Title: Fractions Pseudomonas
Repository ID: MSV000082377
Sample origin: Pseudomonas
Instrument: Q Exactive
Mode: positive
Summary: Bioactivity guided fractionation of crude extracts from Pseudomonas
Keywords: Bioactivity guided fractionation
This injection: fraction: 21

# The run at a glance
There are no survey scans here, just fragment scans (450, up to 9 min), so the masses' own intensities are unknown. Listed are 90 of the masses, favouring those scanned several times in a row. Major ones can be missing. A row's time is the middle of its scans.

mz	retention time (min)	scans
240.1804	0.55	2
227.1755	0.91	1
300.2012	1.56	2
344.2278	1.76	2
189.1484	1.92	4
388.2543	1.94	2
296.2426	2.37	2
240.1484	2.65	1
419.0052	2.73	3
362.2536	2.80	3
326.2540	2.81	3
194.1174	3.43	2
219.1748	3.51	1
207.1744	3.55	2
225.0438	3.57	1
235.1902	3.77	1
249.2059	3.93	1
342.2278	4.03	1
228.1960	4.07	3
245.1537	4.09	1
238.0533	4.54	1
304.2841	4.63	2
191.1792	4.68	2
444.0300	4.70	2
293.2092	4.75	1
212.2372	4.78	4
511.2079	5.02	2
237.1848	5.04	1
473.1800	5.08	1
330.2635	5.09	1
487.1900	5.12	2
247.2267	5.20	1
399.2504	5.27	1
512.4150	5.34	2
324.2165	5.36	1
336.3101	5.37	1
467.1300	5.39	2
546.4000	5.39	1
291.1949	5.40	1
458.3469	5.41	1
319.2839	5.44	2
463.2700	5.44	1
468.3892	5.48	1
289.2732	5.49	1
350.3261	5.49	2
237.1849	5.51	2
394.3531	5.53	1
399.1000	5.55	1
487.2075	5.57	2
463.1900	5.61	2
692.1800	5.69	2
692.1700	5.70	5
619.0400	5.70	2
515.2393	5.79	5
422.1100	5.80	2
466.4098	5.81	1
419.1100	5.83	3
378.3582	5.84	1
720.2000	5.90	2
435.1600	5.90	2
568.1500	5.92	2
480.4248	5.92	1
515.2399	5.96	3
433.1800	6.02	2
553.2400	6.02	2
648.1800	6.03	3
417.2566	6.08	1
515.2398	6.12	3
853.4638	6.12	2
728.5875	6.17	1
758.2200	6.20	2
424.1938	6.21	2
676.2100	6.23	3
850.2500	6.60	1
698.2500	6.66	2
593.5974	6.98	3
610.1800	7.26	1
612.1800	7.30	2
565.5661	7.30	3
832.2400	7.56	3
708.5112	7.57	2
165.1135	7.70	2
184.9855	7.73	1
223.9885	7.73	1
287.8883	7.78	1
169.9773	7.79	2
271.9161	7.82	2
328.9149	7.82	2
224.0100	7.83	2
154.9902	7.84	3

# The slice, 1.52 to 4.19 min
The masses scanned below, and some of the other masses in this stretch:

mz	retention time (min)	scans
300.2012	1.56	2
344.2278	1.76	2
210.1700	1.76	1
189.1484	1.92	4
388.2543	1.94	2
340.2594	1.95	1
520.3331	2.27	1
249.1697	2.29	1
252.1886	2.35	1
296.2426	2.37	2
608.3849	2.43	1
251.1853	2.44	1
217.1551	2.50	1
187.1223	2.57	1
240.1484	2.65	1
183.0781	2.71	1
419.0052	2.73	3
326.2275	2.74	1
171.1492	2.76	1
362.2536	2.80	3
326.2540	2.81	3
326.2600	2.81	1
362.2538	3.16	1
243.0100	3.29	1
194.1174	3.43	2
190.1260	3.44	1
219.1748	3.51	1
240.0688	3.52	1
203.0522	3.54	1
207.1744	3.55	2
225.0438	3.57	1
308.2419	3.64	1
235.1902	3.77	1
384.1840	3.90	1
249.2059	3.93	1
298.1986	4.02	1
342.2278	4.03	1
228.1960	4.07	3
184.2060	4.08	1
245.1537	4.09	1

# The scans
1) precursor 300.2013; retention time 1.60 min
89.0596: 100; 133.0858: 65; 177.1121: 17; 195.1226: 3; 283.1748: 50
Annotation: [M+NH4]+ of C12H26O7: Hexaethylene glycol, OCCOCCOCCOCCOCCOCCO. Confidence 0.94. Likely class: Organooxygen compounds.
Possible structures for C12H26O7 [M+NH4]+ (probability):
  Hexaethylene glycol, OCCOCCOCCOCCOCCOCCO, p=0.94
  other, p=0.06
Fragment ions:
  283.1748 = C12H27O7+
  133.0858 = C6H13O3+
  89.0596 = C4H9O2+

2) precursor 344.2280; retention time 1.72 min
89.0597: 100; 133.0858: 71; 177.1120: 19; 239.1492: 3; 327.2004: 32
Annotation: [M+NH4]+ of C14H30O8: heptaethylene glycol, OCCOCCOCCOCCOCCOCCOCCO. Confidence 0.96. Likely class: Organooxygen compounds.
Possible structures for C14H30O8 [M+NH4]+ (probability):
  heptaethylene glycol, OCCOCCOCCOCCOCCOCCOCCO, p=0.96
  other, p=0.04
Fragment ions:
  327.2004 = C14H31O8+
  177.1120 = C8H17O4+
  133.0858 = C6H13O3+
  89.0597 = C4H9O2+

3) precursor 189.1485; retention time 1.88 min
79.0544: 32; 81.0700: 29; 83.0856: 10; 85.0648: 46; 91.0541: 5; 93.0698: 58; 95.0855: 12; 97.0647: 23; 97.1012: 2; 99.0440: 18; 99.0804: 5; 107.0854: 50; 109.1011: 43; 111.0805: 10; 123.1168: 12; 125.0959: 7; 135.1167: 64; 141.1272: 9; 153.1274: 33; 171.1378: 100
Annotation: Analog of gamma-Decalactone (CCCCCCC1CCC(=O)O1); mass difference +18.0106, +H2O. (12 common, 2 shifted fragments) That gives C10H21O3+. The link is tentative.
Fragment ions:
  171.1378 = C10H19O2+
  153.1274 = C10H17O+
  135.1167 = C10H15+
  125.0959 = C8H13O+
  111.0805 = C7H11O+
  109.1011 = C8H13+
  107.0854 = C8H11+
  99.0804 = C6H11O+
  97.0647 = C6H9O+
  95.0855 = C7H11+
  93.0698 = C7H9+
  91.0541 = C7H7+
  85.0648 = C5H9O+
  83.0856 = C6H11+
  81.0700 = C6H9+
  79.0544 = C6H7+

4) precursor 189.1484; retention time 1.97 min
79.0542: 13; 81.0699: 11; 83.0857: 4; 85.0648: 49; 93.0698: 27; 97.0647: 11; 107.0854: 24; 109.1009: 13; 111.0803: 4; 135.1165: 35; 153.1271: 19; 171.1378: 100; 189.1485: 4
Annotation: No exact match. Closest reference: gamma-Decalactone, CCCCCCC1CCC(=O)O1 ([M+H]+ 171.1380), shifted by +18.0106 (+H2O). (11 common, 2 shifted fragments) That gives C10H21O3+. The scaffold is a hypothesis.
Fragment ions:
  189.1485 = C10H21O3+ precursor
  171.1378 = C10H19O2+
  153.1271 = C10H17O+
  135.1165 = C10H15+
  111.0803 = C7H11O+
  109.1009 = C8H13+
  107.0854 = C8H11+
  97.0647 = C6H9O+
  93.0698 = C7H9+
  85.0648 = C5H9O+
  83.0857 = C6H11+
  81.0699 = C6H9+
  79.0542 = C6H7+

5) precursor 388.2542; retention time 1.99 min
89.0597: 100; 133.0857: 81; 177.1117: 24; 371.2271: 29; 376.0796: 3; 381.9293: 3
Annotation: [M+NH4]+ of C16H34O9: Octaethylene glycol, OCCOCCOCCOCCOCCOCCOCCOCCO. Confidence 0.91. Likely class: Organooxygen compounds.
Possible structures for C16H34O9 [M+NH4]+ (probability):
  Octaethylene glycol, OCCOCCOCCOCCOCCOCCOCCOCCO, p=0.91
  other, p=0.09
Fragment ions:
  371.2271 = C16H35O9+
  177.1117 = C8H17O4+
  133.0857 = C6H13O3+
  89.0597 = C4H9O2+

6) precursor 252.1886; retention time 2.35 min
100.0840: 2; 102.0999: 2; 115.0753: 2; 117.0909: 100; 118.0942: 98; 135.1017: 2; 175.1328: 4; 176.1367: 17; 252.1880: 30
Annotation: Best ion formula, uncertain: C12H27O5+. The selected precursor is its M+1 isotope peak.

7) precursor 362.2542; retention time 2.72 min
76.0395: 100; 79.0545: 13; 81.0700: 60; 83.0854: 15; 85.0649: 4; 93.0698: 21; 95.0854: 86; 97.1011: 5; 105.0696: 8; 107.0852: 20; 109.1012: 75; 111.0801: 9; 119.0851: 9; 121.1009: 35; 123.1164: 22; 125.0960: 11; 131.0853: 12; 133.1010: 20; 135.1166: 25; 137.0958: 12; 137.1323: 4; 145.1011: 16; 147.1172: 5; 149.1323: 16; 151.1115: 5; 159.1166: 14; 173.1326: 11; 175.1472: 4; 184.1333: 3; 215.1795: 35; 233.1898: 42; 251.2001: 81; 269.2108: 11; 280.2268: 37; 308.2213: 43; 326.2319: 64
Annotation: C18H36NO6+; most likely C18H35NO6 as [M+H]+. No structure assigned. Confidence 0.99. Likely class: Carboxylic acids and derivatives.
Possible structures for C18H35NO6 [M+H]+ (probability):
  O=C(O)CNC(=O)CCCCCCCC(O)C(O)CCCCCCO (in silico), p=0.16
  other, p=0.84
Fragment ions:
  326.2319 = C18H32NO4+
  308.2213 = C18H30NO3+
  280.2268 = C17H30NO2+
  269.2108 = C16H29O3+
  251.2001 = C16H27O2+
  233.1898 = C16H25O+
  215.1795 = C16H23+
  175.1472 = C13H19+
  173.1326 = C13H17+
  159.1166 = C12H15+
  151.1115 = C10H15O+
  149.1323 = C11H17+
  147.1172 = C11H15+
  145.1011 = C11H13+
  137.1323 = C10H17+
  137.0958 = C9H13O+
  135.1166 = C10H15+
  133.1010 = C10H13+
  131.0853 = C10H11+
  125.0960 = C8H13O+
  123.1164 = C9H15+
  121.1009 = C9H13+
  119.0851 = C9H11+
  111.0801 = C7H11O+
  109.1012 = C8H13+
  107.0852 = C8H11+
  105.0696 = C8H9+
  97.1011 = C7H13+
  95.0854 = C7H11+
  93.0698 = C7H9+
  83.0854 = C6H11+
  81.0700 = C6H9+
  79.0545 = C6H7+
  76.0395 = C2H6NO2+

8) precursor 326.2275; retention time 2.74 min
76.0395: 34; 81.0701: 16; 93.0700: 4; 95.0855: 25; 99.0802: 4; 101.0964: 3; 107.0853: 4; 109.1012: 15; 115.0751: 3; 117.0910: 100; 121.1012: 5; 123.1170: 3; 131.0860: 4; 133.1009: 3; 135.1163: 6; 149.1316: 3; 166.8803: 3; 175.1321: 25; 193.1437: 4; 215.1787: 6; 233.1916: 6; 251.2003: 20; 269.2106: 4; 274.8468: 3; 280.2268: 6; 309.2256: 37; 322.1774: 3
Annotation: Low-mass fragments fit 117.0910 C6H13O2+, 109.1012 C8H13+, 95.0855 C7H11+, 81.0701 C6H9+, 76.0395 C2H6NO2+.

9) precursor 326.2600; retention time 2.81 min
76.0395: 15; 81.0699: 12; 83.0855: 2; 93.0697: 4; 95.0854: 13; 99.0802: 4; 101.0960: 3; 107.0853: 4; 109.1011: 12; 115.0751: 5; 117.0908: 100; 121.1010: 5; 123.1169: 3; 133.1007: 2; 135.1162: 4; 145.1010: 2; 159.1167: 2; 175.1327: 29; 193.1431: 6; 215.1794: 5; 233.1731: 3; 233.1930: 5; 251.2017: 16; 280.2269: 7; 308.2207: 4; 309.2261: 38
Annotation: Low-mass fragments fit 117.0908 C6H13O2+, 115.0751 C6H11O2+, 109.1011 C8H13+, 95.0854 C7H11+, 81.0699 C6H9+, 76.0395 C2H6NO2+.

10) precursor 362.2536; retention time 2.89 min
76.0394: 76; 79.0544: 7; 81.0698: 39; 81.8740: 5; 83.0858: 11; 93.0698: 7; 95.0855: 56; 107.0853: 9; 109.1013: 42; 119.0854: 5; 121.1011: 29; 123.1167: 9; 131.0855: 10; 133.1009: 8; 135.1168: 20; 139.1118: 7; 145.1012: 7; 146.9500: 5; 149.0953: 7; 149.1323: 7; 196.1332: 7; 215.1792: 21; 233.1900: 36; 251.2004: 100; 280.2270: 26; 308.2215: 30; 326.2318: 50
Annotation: Ion formula C18H36NO6+; adduct and structure open. Confidence 1.00. Likely class: Carboxylic acids and derivatives.
Fragment ions:
  326.2318 = C18H32NO4+
  308.2215 = C18H30NO3+
  280.2270 = C17H30NO2+
  251.2004 = C16H27O2+
  233.1900 = C16H25O+
  215.1792 = C16H23+
  196.1332 = C11H18NO2+
  149.1323 = C11H17+
  149.0953 = C10H13O+
  145.1012 = C11H13+
  139.1118 = C9H15O+
  135.1168 = C10H15+
  133.1009 = C10H13+
  131.0855 = C10H11+
  123.1167 = C9H15+
  121.1011 = C9H13+
  119.0854 = C9H11+
  109.1013 = C8H13+
  107.0853 = C8H11+
  95.0855 = C7H11+
  93.0698 = C7H9+
  83.0858 = C6H11+
  81.0698 = C6H9+
  79.0544 = C6H7+
  76.0394 = C2H6NO2+

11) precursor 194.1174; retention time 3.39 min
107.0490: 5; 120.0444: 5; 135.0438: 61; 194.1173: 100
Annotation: Ion formula C11H16NO2+; adduct and structure open. Confidence 0.99.
Fragment ions:
  194.1173 = C11H16NO2+ precursor
  135.0438 = C8H7O2+
  120.0444 = C7H6NO+
  107.0490 = C7H7O+

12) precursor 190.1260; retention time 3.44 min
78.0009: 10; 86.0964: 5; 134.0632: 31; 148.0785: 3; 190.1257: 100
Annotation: C9H20NOS+; most likely C9H19NOS as [M+H]+. No structure assigned. Confidence 0.87.
Fragment ions:
  190.1257 = C9H20NOS+ precursor
  148.0785 = C6H14NOS+
  134.0632 = C5H12NOS+
  86.0964 = C5H12N+
  78.0009 = CH4NOS+

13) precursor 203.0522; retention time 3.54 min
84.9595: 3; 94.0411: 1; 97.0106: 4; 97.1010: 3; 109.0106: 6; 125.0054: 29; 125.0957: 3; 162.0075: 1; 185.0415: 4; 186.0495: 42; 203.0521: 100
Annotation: [M+H]+ of C12H10OS; best candidate, uncertain: Diphenylsulfoxide, [O-][S+](c1ccccc1)c1ccccc1. Confidence 0.65. Likely class: Benzene and substituted derivatives.
Possible structures for C12H10OS [M+H]+ (probability):
  Diphenylsulfoxide, [O-][S+](c1ccccc1)c1ccccc1, p=0.65
  other, p=0.35
Fragment ions:
  203.0521 = C12H11OS+ precursor
  186.0495 = C12H10S+•
  185.0415 = C12H9S+
  125.0054 = C6H5OS+
  109.0106 = C6H5S+
  97.0106 = C5H5S+

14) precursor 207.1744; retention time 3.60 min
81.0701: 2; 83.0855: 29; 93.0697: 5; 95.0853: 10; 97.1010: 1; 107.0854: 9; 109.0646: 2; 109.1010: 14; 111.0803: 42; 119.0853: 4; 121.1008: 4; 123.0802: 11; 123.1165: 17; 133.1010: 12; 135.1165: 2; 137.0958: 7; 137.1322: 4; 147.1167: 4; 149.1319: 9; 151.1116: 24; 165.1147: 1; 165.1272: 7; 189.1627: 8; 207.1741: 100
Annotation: Ion formula C14H23O+; adduct and structure open. Confidence 1.00.
Possible structures for C14H22O [M+H]+ (probability):
  CC(=O)C(C)=CC1C(C)=CCCC1(C)C, p=0.08
  alpha-Irone, CC(=O)C=CC1C(C)=CCC(C)C1(C)C, p=0.05
  other, p=0.87
Fragment ions:
  207.1741 = C14H23O+ precursor
  189.1627 = C14H21+
  165.1272 = C11H17O+
  151.1116 = C10H15O+
  149.1319 = C11H17+
  147.1167 = C11H15+
  137.1322 = C10H17+
  137.0958 = C9H13O+
  133.1010 = C10H13+
  123.1165 = C9H15+
  123.0802 = C8H11O+
  121.1008 = C9H13+
  119.0853 = C9H11+
  111.0803 = C7H11O+
  109.1010 = C8H13+
  109.0646 = C7H9O+
  107.0854 = C8H11+
  95.0853 = C7H11+
  93.0697 = C7H9+
  83.0855 = C6H11+
  81.0701 = C6H9+

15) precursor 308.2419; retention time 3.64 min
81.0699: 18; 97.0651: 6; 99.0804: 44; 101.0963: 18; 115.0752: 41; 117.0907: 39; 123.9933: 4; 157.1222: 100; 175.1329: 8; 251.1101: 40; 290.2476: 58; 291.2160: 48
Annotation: C15H34NO5+; most likely C15H30O5 as [M+NH4]+. No structure assigned. Confidence 0.89.
Fragment ions:
  291.2160 = C15H31O5+
  175.1329 = C9H19O3+
  157.1222 = C9H17O2+
  117.0907 = C6H13O2+
  115.0752 = C6H11O2+
  101.0963 = C6H13O+
  99.0804 = C6H11O+
  97.0651 = C6H9O+
  81.0699 = C6H9+

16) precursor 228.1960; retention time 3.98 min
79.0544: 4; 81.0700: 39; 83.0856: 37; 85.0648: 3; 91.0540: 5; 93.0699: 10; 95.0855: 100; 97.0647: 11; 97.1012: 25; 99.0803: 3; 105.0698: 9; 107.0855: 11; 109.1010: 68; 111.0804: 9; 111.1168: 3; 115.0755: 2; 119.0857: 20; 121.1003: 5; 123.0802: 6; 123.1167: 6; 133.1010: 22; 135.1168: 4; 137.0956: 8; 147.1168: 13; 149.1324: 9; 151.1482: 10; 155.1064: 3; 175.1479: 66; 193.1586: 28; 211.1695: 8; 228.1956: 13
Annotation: Ion formula C13H26NO2+; adduct and structure open. Confidence 1.00. Likely class: Fatty Acyls.
Fragment ions:
  228.1956 = C13H26NO2+ precursor
  211.1695 = C13H23O2+
  193.1586 = C13H21O+
  175.1479 = C13H19+
  151.1482 = C11H19+
  149.1324 = C11H17+
  147.1168 = C11H15+
  133.1010 = C10H13+
  123.1167 = C9H15+
  123.0802 = C8H11O+
  121.1003 = C9H13+
  119.0857 = C9H11+
  111.0804 = C7H11O+
  109.1010 = C8H13+
  107.0855 = C8H11+
  105.0698 = C8H9+
  97.1012 = C7H13+
  97.0647 = C6H9O+
  95.0855 = C7H11+
  93.0699 = C7H9+
  91.0540 = C7H7+
  83.0856 = C6H11+
  81.0700 = C6H9+

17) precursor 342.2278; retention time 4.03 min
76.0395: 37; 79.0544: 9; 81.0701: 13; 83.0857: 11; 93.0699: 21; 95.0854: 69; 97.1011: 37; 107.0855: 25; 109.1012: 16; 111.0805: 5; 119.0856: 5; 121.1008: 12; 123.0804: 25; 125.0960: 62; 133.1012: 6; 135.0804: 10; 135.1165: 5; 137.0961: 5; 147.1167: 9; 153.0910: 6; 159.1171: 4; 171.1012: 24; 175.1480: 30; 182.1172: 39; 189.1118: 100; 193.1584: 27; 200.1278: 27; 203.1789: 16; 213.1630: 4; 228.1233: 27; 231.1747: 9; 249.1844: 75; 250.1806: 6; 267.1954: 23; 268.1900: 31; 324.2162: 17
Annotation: A weak lead: FA 16:2;O2 amide of glycine, C18H31NO5, [M+H]+. Confidence 0.55.
Fragment ions:
  324.2162 = C18H30NO4+
  268.1900 = C15H26NO3+
  267.1954 = C16H27O3+
  250.1806 = C15H24NO2+
  249.1844 = C16H25O2+
  231.1747 = C16H23O+
  228.1233 = C11H18NO4+
  213.1630 = C16H21+
  203.1789 = C15H23+
  200.1278 = C10H18NO3+
  193.1584 = C13H21O+
  189.1118 = C9H17O4+
  182.1172 = C10H16NO2+
  175.1480 = C13H19+
  171.1012 = C9H15O3+
  159.1171 = C12H15+
  153.0910 = C9H13O2+
  147.1167 = C11H15+
  137.0961 = C9H13O+
  135.1165 = C10H15+
  135.0804 = C9H11O+
  133.1012 = C10H13+
  125.0960 = C8H13O+
  123.0804 = C8H11O+
  121.1008 = C9H13+
  119.0856 = C9H11+
  111.0805 = C7H11O+
  109.1012 = C8H13+
  107.0855 = C8H11+
  97.1011 = C7H13+
  95.0854 = C7H11+
  93.0699 = C7H9+
  83.0857 = C6H11+
  81.0701 = C6H9+
  79.0544 = C6H7+
  76.0395 = C2H6NO2+

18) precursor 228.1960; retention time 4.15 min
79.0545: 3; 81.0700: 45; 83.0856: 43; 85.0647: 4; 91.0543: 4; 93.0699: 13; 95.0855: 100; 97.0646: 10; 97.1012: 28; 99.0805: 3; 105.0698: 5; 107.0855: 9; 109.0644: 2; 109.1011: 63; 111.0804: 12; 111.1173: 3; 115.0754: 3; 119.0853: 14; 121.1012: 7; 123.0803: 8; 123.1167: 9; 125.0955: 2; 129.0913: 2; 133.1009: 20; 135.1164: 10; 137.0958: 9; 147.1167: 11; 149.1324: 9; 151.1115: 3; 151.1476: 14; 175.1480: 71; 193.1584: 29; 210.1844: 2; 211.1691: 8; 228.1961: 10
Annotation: Ion formula C13H26NO2+; adduct and structure open. Confidence 1.00. Likely class: Fatty Acyls.
Fragment ions:
  228.1961 = C13H26NO2+ precursor
  211.1691 = C13H23O2+
  193.1584 = C13H21O+
  175.1480 = C13H19+
  151.1476 = C11H19+
  149.1324 = C11H17+
  147.1167 = C11H15+
  135.1164 = C10H15+
  133.1009 = C10H13+
  123.1167 = C9H15+
  123.0803 = C8H11O+
  121.1012 = C9H13+
  119.0853 = C9H11+
  111.0804 = C7H11O+
  109.1011 = C8H13+
  107.0855 = C8H11+
  105.0698 = C8H9+
  97.1012 = C7H13+
  97.0646 = C6H9O+
  95.0855 = C7H11+
  93.0699 = C7H9+
  83.0856 = C6H11+
  81.0700 = C6H9+

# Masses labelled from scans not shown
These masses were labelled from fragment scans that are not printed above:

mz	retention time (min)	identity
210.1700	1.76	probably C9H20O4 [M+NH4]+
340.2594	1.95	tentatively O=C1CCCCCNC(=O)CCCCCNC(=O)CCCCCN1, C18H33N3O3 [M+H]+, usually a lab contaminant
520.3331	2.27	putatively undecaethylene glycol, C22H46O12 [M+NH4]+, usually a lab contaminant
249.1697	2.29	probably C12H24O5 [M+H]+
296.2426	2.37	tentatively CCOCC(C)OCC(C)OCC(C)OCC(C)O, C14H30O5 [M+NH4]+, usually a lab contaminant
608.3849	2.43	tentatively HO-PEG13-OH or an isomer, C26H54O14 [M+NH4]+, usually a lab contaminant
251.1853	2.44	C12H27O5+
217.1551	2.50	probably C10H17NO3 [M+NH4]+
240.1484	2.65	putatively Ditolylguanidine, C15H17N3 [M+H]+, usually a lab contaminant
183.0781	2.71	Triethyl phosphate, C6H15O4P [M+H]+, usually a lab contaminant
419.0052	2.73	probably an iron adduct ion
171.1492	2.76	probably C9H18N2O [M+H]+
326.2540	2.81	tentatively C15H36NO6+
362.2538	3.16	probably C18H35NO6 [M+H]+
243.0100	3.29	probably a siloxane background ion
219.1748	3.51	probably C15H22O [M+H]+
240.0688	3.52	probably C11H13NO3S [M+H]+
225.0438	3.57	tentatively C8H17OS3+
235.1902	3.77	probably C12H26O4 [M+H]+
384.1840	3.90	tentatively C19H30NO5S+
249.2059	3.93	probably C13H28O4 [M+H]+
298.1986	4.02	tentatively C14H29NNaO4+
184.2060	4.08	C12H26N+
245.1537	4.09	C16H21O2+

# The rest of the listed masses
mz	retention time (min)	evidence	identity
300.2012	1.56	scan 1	Hexaethylene glycol, C12H26O7 [M+NH4]+, usually a lab contaminant
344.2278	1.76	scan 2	heptaethylene glycol, C14H30O8 [M+NH4]+, usually a lab contaminant
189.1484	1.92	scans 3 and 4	C10H21O3+
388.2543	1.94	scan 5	Octaethylene glycol, C16H34O9 [M+NH4]+, usually a lab contaminant
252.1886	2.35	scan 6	perhaps an isotope peak of C12H27O5+
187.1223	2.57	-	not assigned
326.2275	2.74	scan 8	not assigned
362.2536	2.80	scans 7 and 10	probably C18H35NO6 [M+H]+
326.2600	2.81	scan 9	not assigned
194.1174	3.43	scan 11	C11H16NO2+
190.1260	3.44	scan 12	probably C9H19NOS [M+H]+
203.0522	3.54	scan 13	tentatively Diphenylsulfoxide, C12H10OS [M+H]+, usually a lab contaminant
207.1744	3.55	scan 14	C14H23O+
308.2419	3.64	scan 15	probably C15H30O5 [M+NH4]+
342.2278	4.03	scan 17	tentatively FA 16:2;O2 amide of glycine, C18H31NO5 [M+H]+
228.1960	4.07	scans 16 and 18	C13H26NO2+